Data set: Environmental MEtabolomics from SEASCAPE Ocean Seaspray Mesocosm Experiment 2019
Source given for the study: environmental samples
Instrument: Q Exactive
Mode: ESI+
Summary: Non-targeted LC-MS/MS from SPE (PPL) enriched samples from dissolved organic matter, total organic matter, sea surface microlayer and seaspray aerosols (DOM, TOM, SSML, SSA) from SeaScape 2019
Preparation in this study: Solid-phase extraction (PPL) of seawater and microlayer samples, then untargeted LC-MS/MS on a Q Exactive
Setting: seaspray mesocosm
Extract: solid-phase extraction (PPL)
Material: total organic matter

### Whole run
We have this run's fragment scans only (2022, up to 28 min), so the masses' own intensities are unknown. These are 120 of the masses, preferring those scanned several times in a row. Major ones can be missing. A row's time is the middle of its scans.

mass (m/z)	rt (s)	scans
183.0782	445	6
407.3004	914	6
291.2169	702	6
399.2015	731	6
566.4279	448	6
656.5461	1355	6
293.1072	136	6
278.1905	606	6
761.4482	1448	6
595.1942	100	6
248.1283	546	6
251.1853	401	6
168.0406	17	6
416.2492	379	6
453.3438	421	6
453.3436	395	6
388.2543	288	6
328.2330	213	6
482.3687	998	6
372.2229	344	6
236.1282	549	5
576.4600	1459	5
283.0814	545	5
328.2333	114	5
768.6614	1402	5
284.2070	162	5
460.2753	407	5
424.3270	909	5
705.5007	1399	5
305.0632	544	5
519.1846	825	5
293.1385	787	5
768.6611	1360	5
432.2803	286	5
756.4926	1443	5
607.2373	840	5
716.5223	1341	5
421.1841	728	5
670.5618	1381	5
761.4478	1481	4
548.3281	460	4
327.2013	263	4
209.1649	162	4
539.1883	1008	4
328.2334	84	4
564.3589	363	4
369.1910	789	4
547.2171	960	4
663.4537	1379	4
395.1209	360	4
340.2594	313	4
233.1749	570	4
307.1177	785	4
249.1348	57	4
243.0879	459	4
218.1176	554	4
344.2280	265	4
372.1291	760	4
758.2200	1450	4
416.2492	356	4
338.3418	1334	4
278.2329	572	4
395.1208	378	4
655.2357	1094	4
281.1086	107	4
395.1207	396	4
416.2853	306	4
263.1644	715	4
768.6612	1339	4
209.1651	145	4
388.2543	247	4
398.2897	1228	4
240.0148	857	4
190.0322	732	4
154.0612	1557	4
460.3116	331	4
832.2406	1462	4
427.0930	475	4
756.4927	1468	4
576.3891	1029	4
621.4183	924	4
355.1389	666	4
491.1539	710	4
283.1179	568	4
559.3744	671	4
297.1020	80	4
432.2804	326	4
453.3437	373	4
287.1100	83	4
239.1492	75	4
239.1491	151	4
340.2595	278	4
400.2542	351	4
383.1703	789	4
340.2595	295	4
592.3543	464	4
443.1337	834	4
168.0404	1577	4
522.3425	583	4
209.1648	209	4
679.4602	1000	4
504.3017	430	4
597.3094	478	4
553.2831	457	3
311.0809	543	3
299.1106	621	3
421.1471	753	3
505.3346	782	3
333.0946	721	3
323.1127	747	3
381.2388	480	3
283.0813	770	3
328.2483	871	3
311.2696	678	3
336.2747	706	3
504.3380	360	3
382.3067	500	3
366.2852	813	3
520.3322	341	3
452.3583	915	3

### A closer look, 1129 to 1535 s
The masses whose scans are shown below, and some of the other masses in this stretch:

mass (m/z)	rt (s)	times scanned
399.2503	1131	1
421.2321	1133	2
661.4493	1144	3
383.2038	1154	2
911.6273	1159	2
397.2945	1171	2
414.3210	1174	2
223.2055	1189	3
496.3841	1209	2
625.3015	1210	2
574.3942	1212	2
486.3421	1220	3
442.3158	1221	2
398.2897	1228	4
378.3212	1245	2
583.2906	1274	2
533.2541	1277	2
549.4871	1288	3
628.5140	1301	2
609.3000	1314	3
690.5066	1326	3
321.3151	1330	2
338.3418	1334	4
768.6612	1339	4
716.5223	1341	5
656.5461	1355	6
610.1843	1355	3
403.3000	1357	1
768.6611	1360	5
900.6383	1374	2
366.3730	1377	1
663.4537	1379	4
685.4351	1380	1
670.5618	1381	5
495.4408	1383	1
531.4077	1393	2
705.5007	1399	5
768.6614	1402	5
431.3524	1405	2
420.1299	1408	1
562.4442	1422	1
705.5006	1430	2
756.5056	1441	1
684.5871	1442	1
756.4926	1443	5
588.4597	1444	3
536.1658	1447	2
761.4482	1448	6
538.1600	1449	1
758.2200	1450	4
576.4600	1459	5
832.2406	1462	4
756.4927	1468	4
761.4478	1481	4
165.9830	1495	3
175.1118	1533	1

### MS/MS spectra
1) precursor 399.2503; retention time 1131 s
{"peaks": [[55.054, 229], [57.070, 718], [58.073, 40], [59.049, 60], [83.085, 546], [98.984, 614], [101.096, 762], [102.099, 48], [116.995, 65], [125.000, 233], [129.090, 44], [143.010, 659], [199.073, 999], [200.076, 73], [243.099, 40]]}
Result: Tri(butoxyethyl)phosphate, C18H39O7P, [M+H]+, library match (level 2). SMILES CCCCOCCOP(=O)(OCCOCCCC)OCCOCCCC. Belongs to Organic acids and derivatives / Organic phosphoric acids and derivatives.
Fragment ions: 55.054: C4H7+; 57.070: C4H9+; 59.049: C3H7O+; 83.085: C6H11+; 98.984: H4O4P+; 101.096: C6H13O+; 125.000: C2H6O4P+; 143.010: C2H8O5P+; 199.073: C6H16O5P+; 243.099: C8H20O6P+

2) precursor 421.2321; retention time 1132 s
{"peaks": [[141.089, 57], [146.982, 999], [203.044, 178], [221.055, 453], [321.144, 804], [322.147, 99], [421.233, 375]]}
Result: Appears at about the same time as scan 1, and together they fit one molecule, C18H39O7P, as [M+H]+ there and [M+Na]+ here. The ion is then C18H39NaO7P+.
Structure candidates for C18H39O7P [M+Na]+, most likely first: Tri(butoxyethyl)phosphate, CCCCOCCOP(=O)(OCCOCCCC)OCCOCCCC 0.17; other 0.83
Fragment ions: 141.089: C6H14NaO2+; 146.982: C2H5NaO4P+; 203.044: C6H13NaO4P+; 221.055: C6H15NaO5P+; 321.144: C12H27NaO6P+; 421.233: C18H39NaO7P+ (precursor)

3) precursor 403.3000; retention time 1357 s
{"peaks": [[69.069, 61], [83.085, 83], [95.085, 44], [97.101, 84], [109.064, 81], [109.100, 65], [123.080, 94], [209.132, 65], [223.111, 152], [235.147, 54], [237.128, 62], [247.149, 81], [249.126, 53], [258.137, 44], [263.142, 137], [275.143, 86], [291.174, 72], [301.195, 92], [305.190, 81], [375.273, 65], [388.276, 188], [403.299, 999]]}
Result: Ranked ion formulas (unconfirmed): C29H39O+, score 0.76. If C29H39O+: fragments: 305.190 C22H25O+, 301.195 C23H25+, 291.174 C21H23O+, 275.143 C20H19O+, 263.142 C19H19O+, 237.128 C17H17O+, 235.147 C18H19+, 223.111 C16H15O+, 209.132 C16H17+, 123.080 C8H11O+, 109.100 C8H13+, 109.064 C7H9O+, 97.101 C7H13+, 95.085 C7H11+, 83.085 C6H11+, 69.069 C5H9+. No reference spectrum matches.

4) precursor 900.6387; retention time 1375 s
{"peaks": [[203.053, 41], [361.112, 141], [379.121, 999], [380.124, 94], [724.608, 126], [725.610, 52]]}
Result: Probably Hex2Cer 35:0;O2, C47H91NO13, as [M+Na]+. This ion alone may not settle the call. (p = 0.77).
Fragment ions: 203.053: C6H12NaO6+; 361.112: C15H21O10+; 379.121: C13H24NaO11+

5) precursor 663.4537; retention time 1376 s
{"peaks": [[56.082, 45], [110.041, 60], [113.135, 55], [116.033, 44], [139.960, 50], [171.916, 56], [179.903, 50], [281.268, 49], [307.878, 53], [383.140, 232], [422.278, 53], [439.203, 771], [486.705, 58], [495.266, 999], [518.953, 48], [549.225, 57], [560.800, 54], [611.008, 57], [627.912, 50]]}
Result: [M+H]+ of C42H63O4P, probably Tris(2,4-di-tert-butylphenyl)phosphate, CC(C)(C)c1ccc(OP(=O)(Oc2ccc(C(C)(C)C)cc2C(C)(C)C)Oc2ccc(C(C)(C)C)cc2C(C)(C)C)c(C(C)(C)C)c1. (p = 0.77). Likely class: Organic phosphoric acids and derivatives. A better scan would help confirm this.
Structure candidates for C42H63O4P [M+H]+, most likely first: Tris(2,4-di-tert-butylphenyl)phosphate, CC(C)(C)c1ccc(OP(=O)(Oc2ccc(C(C)(C)C)cc2C(C)(C)C)Oc2ccc(C(C)(C)C)cc2C(C)(C)C)c(C(C)(C)C)c1 0.77; tris(3,5-ditert-butylphenyl) phosphate, CC(C)(C)c1cc(OP(=O)(Oc2cc(C(C)(C)C)cc(C(C)(C)C)c2)Oc2cc(C(C)(C)C)cc(C(C)(C)C)c2)cc(C(C)(C)C)c1 0.03; other 0.20
Fragment ions: 383.140: C22H24O4P+; 439.203: C26H32O4P+; 495.266: C30H40O4P+

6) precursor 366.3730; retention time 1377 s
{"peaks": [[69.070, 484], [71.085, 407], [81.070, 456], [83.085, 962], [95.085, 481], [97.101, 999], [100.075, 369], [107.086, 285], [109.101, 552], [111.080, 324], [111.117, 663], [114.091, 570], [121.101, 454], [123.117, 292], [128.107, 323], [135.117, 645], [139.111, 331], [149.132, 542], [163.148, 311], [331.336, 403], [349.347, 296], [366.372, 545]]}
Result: A weak lead: FA 24:1 amide, C24H47NO, [M+H]+. (p = 0.61).
Fragment ions: 69.070: C5H9+; 71.085: C5H11+; 81.070: C6H9+; 83.085: C6H11+; 95.085: C7H11+; 97.101: C7H13+; 100.075: C5H10NO+; 107.086: C8H11+; 109.101: C8H13+; 111.080: C7H11O+; 111.117: C8H15+; 114.091: C6H12NO+; 121.101: C9H13+; 123.117: C9H15+; 128.107: C7H14NO+; 135.117: C10H15+; 139.111: C9H15O+; 149.132: C11H17+; 163.148: C12H19+; 331.336: C24H43+ (loss of H2O + NH3); 349.347: C24H45O+ (loss of NH3); 366.372: C24H48NO+ (precursor)

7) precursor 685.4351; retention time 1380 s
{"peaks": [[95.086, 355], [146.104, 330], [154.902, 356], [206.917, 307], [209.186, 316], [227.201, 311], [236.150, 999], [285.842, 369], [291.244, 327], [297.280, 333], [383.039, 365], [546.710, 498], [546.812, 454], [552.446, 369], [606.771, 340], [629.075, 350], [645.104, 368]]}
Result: Elutes with scan 5, and together they fit one molecule, C42H63O4P, as [M+H]+ there and [M+Na]+ here. That would make the ion C42H63NaO4P+.

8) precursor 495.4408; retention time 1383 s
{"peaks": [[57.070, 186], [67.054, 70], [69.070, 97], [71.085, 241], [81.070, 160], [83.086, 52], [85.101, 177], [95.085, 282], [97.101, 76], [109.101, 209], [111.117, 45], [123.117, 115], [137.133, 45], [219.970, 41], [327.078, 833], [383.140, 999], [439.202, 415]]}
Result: Ion formula C31H59O4+; adduct and structure open. A better scan would help confirm this. Much of the strong signal is not assigned to this ion.

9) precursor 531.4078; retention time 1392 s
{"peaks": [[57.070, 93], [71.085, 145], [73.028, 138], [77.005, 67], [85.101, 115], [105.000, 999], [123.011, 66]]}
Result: [M+H]+ of C30H58O5S; probably CCCCCCCCCCCCOC(=O)CCSCCC(=O)OCCCCCCC(O)CCCCC or a near isomer. (p = 0.86).
Fragment ions: 57.070: C4H9+; 71.085: C5H11+; 73.028: C3H5O2+; 77.005: C2H5OS+; 85.101: C6H13+; 105.000: C3H5O2S+; 123.011: C3H7O3S+

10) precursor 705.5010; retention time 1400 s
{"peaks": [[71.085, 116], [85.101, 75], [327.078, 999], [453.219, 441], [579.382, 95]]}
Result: Best ion formula, uncertain: C45H70O4P+. (p = 0.67).
Structure candidates for C45H69O4P [M+H]+, most likely first: tris(2-nonylphenyl) phosphate, CCCCCCCCCc1ccccc1OP(=O)(Oc1ccccc1CCCCCCCCC)Oc1ccccc1CCCCCCCCC 0.09; tris[2-(7-methyloctyl)phenyl] phosphate, CC(C)CCCCCCc1ccccc1OP(=O)(Oc1ccccc1CCCCCCC(C)C)Oc1ccccc1CCCCCCC(C)C 0.07; tris(4-nonylphenyl) phosphate, CCCCCCCCCc1ccc(OP(=O)(Oc2ccc(CCCCCCCCC)cc2)Oc2ccc(CCCCCCCCC)cc2)cc1 0.07; CCCCCCC(C)(C)c1ccc(OP(=O)(Oc2ccc(C(C)(C)CCCCCC)cc2)Oc2ccc(C(C)(C)CCCCCC)cc2)cc1 (in silico) 0.04; other 0.73
Fragment ions: 71.085: C5H11+; 85.101: C6H13+; 327.078: C18H16O4P+; 453.219: C27H34O4P+

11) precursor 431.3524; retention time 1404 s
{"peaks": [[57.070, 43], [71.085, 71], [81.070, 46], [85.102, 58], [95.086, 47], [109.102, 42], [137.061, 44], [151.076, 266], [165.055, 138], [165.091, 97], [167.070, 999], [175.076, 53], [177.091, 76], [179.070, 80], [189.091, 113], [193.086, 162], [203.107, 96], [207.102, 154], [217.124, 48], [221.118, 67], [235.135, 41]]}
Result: Likely formula C28H46O3 ([M+H]+, ion C28H47O3+). (p = 0.75). Likely class: Prenol lipids.
Structure candidates for C28H46O3 [M+H]+, most likely first: CC(=CCC1=C(O)C(C)=C(C)C(=O)C1=O)CCCC(C)CCCC(C)CCCC(C)C 0.25; CC1=C(C)C2=C(CCC(C)(CCCC(C)CCCC(C)CCCC(C)C)O2)C(=O)C1=O 0.19; 2-hexadecyl-2,7,8-trimethyl-3,4-dihydrochromene-5,6-dione, CCCCCCCCCCCCCCCCC1(C)CCC2=C(O1)C(C)=C(C)C(=O)C2=O 0.03; other 0.53
Fragment ions: 57.070: C4H9+; 71.085: C5H11+; 81.070: C6H9+; 85.102: C6H13+; 95.086: C7H11+; 109.102: C8H13+; 137.061: C8H9O2+; 151.076: C9H11O2+; 165.055: C9H9O3+; 165.091: C10H13O2+; 167.070: C9H11O3+; 175.076: C11H11O2+; 177.091: C11H13O2+; 179.070: C10H11O3+; 189.091: C12H13O2+; 193.086: C11H13O3+; 203.107: C13H15O2+; 207.102: C12H15O3+

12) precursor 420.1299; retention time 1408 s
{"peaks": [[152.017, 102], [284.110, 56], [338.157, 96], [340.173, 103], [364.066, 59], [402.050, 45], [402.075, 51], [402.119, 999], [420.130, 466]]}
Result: Likely formula C21H25NO4S2 ([M+H]+, ion C21H26NO4S2+). (p = 0.77).
Fragment ions: 152.017: C7H6NOS+; 284.110: C17H18NOS+; 338.157: C21H24NOS+ (loss of H2O3S); 340.173: C21H26NOS+ (loss of SO3); 364.066: C17H18NO4S2+ (loss of C4H8); 402.119: C21H24NO3S2+ (loss of H2O); 420.130: C21H26NO4S2+ (precursor)

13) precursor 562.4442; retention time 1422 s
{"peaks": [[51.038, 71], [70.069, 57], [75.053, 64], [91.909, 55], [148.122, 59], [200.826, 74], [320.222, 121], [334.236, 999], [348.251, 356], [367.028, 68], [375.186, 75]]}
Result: Likely formula C32H61NO5 ([M+Na]+, ion C32H61NNaO5+). (p = 0.89). Likely class: Carboxylic acids and derivatives. A better scan would help confirm this.
Structure candidates for C32H61NO5 [M+Na]+, most likely first: 2-(8-pentadecanoyloxypentadecanoylamino)acetic acid, CCCCCCCCCCCCCCC(=O)OC(CCCCCCC)CCCCCCC(=O)NCC(=O)O 0.10; 2-(8-tetradecanoyloxyhexadecanoylamino)acetic acid, CCCCCCCCCCCCCC(=O)OC(CCCCCCCC)CCCCCCC(=O)NCC(=O)O 0.06; CC(C)CCCCCCCCCCCC(=O)OC(CCCCCCCCCC(C)C)CC(=O)NCC(=O)O 0.05; CC(C)CCCCCCCCCCCC(CC(=O)NCC(=O)O)OC(=O)CCCCCCCCCC(C)C (in silico) 0.04; CCCCCCCCCCCCCC(=O)OC(CCCCCCCCCCCCC)CC(=O)NCC(=O)O (in silico) 0.03; other 0.72
Fragment ions: 334.236: C18H33NNaO3+; 348.251: C19H35NNaO3+

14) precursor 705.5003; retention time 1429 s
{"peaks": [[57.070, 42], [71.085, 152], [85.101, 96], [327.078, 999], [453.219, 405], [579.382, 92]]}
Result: Best ion formula, uncertain: C45H70O4P+. (p = 0.67). Likely class: Organic phosphoric acids and derivatives.
Structure candidates for C45H69O4P [M+H]+, most likely first: tris(2-nonylphenyl) phosphate, CCCCCCCCCc1ccccc1OP(=O)(Oc1ccccc1CCCCCCCCC)Oc1ccccc1CCCCCCCCC 0.09; tris[2-(7-methyloctyl)phenyl] phosphate, CC(C)CCCCCCc1ccccc1OP(=O)(Oc1ccccc1CCCCCCC(C)C)Oc1ccccc1CCCCCCC(C)C 0.07; tris(4-nonylphenyl) phosphate, CCCCCCCCCc1ccc(OP(=O)(Oc2ccc(CCCCCCCCC)cc2)Oc2ccc(CCCCCCCCC)cc2)cc1 0.07; CCCCCCC(C)(C)c1ccc(OP(=O)(Oc2ccc(C(C)(C)CCCCCC)cc2)Oc2ccc(C(C)(C)CCCCCC)cc2)cc1 (in silico) 0.04; other 0.73
Fragment ions: 57.070: C4H9+; 71.085: C5H11+; 85.101: C6H13+; 327.078: C18H16O4P+; 453.219: C27H34O4P+

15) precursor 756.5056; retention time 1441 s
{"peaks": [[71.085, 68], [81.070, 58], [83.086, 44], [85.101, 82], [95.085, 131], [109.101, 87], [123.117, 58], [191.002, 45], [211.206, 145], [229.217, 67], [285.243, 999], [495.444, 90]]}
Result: By mass alone: 123.117 C9H15+, 109.101 C8H13+, 95.085 C7H11+, 85.101 C6H13+, 81.070 C6H9+, 71.085 C5H11+. Formula: undetermined. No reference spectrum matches.

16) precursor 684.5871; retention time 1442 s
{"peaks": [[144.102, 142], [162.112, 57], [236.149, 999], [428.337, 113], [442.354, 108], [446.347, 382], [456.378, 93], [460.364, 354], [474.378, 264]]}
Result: By mass alone: 162.112 C7H16NO3+, 144.102 C7H14NO2+. Formula: undetermined. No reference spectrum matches.

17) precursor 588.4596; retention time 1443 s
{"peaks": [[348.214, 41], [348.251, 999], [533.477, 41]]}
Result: Likely formula C34H63NO5 ([M+Na]+, ion C34H63NNaO5+). A better scan would help confirm this. (p = 0.92).
Structure candidates for C34H63NO5 [M+Na]+, most likely first: CC(C)CCCCCCCC=CCCC(=O)OC(CCCCCCCCCCCC(C)C)CC(=O)NCC(=O)O 0.28; CCCCCC=CCCCCCCCC(=O)OC(CCCCCCCC)CCCCCCCC(=O)NCC(=O)O 0.13; 2-[9-[(Z)-tetradec-9-enoyl]oxyoctadecanoylamino]acetic acid, CCCCC=CCCCCCCCC(=O)OC(CCCCCCCCC)CCCCCCCC(=O)NCC(=O)O 0.03; other 0.56
Fragment ions: 348.214: C18H31NNaO4+; 348.251: C19H35NNaO3+

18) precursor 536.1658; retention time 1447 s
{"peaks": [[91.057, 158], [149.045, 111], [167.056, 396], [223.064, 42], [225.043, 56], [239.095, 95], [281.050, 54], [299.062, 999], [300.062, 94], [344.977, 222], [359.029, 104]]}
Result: Likely siloxane background ion. (p = 0.95)

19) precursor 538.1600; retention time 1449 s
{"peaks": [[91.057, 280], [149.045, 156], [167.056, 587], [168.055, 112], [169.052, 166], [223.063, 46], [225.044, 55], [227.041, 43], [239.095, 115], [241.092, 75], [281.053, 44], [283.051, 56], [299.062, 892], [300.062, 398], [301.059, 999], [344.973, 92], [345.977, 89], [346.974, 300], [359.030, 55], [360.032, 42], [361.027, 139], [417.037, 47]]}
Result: By mass alone: 168.055 C10H6N3+, 149.045 C5H9O5+. Formula: undetermined. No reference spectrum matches.

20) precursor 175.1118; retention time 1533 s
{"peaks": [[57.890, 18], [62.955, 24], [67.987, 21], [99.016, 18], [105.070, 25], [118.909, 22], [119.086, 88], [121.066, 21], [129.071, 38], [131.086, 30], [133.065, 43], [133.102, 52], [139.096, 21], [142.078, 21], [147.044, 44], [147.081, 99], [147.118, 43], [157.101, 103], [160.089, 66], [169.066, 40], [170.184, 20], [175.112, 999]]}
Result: Ion formula C12H15O+; adduct and structure open. A better scan would help confirm this. (p = 0.98).
Fragment ions: 105.070: C8H9+ (loss of C4H6O); 119.086: C9H11+ (loss of C3H4O); 129.071: C10H9+ (loss of C2H6O); 131.086: C10H11+ (loss of C2H4O); 133.065: C9H9O+ (loss of C3H6); 133.102: C10H13+ (loss of C2H2O); 142.078: C11H10+•; 147.081: C10H11O+ (loss of C2H4); 157.101: C12H13+ (loss of H2O); 160.089: C11H12O+•; 175.112: C12H15O+ (precursor)

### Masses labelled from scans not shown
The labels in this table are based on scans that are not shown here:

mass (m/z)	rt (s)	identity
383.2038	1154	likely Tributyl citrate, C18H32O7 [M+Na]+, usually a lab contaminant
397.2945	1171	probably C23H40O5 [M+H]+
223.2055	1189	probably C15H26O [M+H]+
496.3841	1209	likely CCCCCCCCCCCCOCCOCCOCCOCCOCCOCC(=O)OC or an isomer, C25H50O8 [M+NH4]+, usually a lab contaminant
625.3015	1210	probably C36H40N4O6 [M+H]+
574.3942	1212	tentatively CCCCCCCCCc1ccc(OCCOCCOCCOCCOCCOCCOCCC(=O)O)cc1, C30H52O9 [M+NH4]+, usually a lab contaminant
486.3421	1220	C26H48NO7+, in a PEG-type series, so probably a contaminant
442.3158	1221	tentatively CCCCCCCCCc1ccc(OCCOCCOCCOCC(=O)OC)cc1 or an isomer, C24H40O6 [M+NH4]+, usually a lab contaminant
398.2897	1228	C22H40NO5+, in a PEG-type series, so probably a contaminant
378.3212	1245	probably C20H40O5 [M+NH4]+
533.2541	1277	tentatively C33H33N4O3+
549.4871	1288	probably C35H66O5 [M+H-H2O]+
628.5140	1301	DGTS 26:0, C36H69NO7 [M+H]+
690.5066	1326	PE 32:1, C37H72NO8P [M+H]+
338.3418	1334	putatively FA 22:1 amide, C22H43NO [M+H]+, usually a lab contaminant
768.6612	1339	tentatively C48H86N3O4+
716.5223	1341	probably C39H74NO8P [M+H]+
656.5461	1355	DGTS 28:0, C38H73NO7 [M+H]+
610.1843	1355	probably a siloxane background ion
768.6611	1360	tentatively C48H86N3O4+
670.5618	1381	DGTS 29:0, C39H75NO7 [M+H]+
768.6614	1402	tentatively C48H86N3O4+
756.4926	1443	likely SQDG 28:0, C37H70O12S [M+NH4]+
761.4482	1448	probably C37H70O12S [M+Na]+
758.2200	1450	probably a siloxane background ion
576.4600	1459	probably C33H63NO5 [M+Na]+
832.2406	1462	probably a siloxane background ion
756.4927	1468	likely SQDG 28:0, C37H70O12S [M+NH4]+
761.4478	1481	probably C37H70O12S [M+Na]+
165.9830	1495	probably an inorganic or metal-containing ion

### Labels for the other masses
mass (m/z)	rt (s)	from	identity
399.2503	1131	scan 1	putatively Tri(butoxyethyl)phosphate, C18H39O7P [M+H]+, usually a lab contaminant
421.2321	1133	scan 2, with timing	probably [M+Na]+ of the molecule that gives 399.2503 (putatively Tri(butoxyethyl)phosphate), usually a lab contaminant
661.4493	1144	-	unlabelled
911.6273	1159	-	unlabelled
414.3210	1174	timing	probably [M+NH4]+ of the molecule that gives 397.2945 (C23H40O5)
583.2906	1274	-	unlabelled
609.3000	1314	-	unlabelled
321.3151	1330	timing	probably [M+H-NH3]+ of the molecule that gives 338.3418 (putatively FA 22:1 amide), usually a lab contaminant
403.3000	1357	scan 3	unlabelled
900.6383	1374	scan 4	likely Hex2Cer 35:0;O2, C47H91NO13 [M+Na]+
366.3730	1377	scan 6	tentatively FA 24:1 amide, C24H47NO [M+H]+
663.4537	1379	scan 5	likely Tris(2,4-di-tert-butylphenyl)phosphate, C42H63O4P [M+H]+, usually a lab contaminant
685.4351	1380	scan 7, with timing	probably [M+Na]+ of the molecule that gives 663.4537 (likely Tris(2,4-di-tert-butylphenyl)phosphate), usually a lab contaminant
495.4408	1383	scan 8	probably C31H59O4+ (the spectrum may be mixed)
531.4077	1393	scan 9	likely CCCCCCCCCCCCOC(=O)CCSCCC(=O)OCCCCCCC(O)CCCCC or an isomer, C30H58O5S [M+H]+, usually a lab contaminant
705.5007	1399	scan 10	tentatively C45H70O4P+
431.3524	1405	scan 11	probably C28H46O3 [M+H]+
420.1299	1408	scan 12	probably C21H25NO4S2 [M+H]+
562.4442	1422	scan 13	probably C32H61NO5 [M+Na]+
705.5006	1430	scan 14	tentatively C45H70O4P+
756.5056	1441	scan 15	unlabelled
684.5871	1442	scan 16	unlabelled
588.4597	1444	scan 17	probably C34H63NO5 [M+Na]+
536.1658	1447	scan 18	probably a siloxane background ion
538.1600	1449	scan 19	unlabelled
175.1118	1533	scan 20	probably C12H15O+

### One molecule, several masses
- At 1131 s, 2 masses probably come from one molecule, putatively Tri(butoxyethyl)phosphate (C18H39O7P), usually a lab contaminant: 399.2503 [M+H]+ and 421.2321 [M+Na]+.
- At 1171 s, 2 masses probably come from one molecule, C23H40O5: 397.2945 [M+H]+ and 414.3210 [M+NH4]+.
- At 1334 s, 2 masses probably come from one molecule, putatively FA 22:1 amide (C22H43NO), usually a lab contaminant: 338.3418 [M+H]+ and 321.3151 [M+H-NH3]+.
- At 1379 s, 2 masses probably come from one molecule, likely Tris(2,4-di-tert-butylphenyl)phosphate (C42H63O4P), usually a lab contaminant: 663.4537 [M+H]+ and 685.4351 [M+Na]+.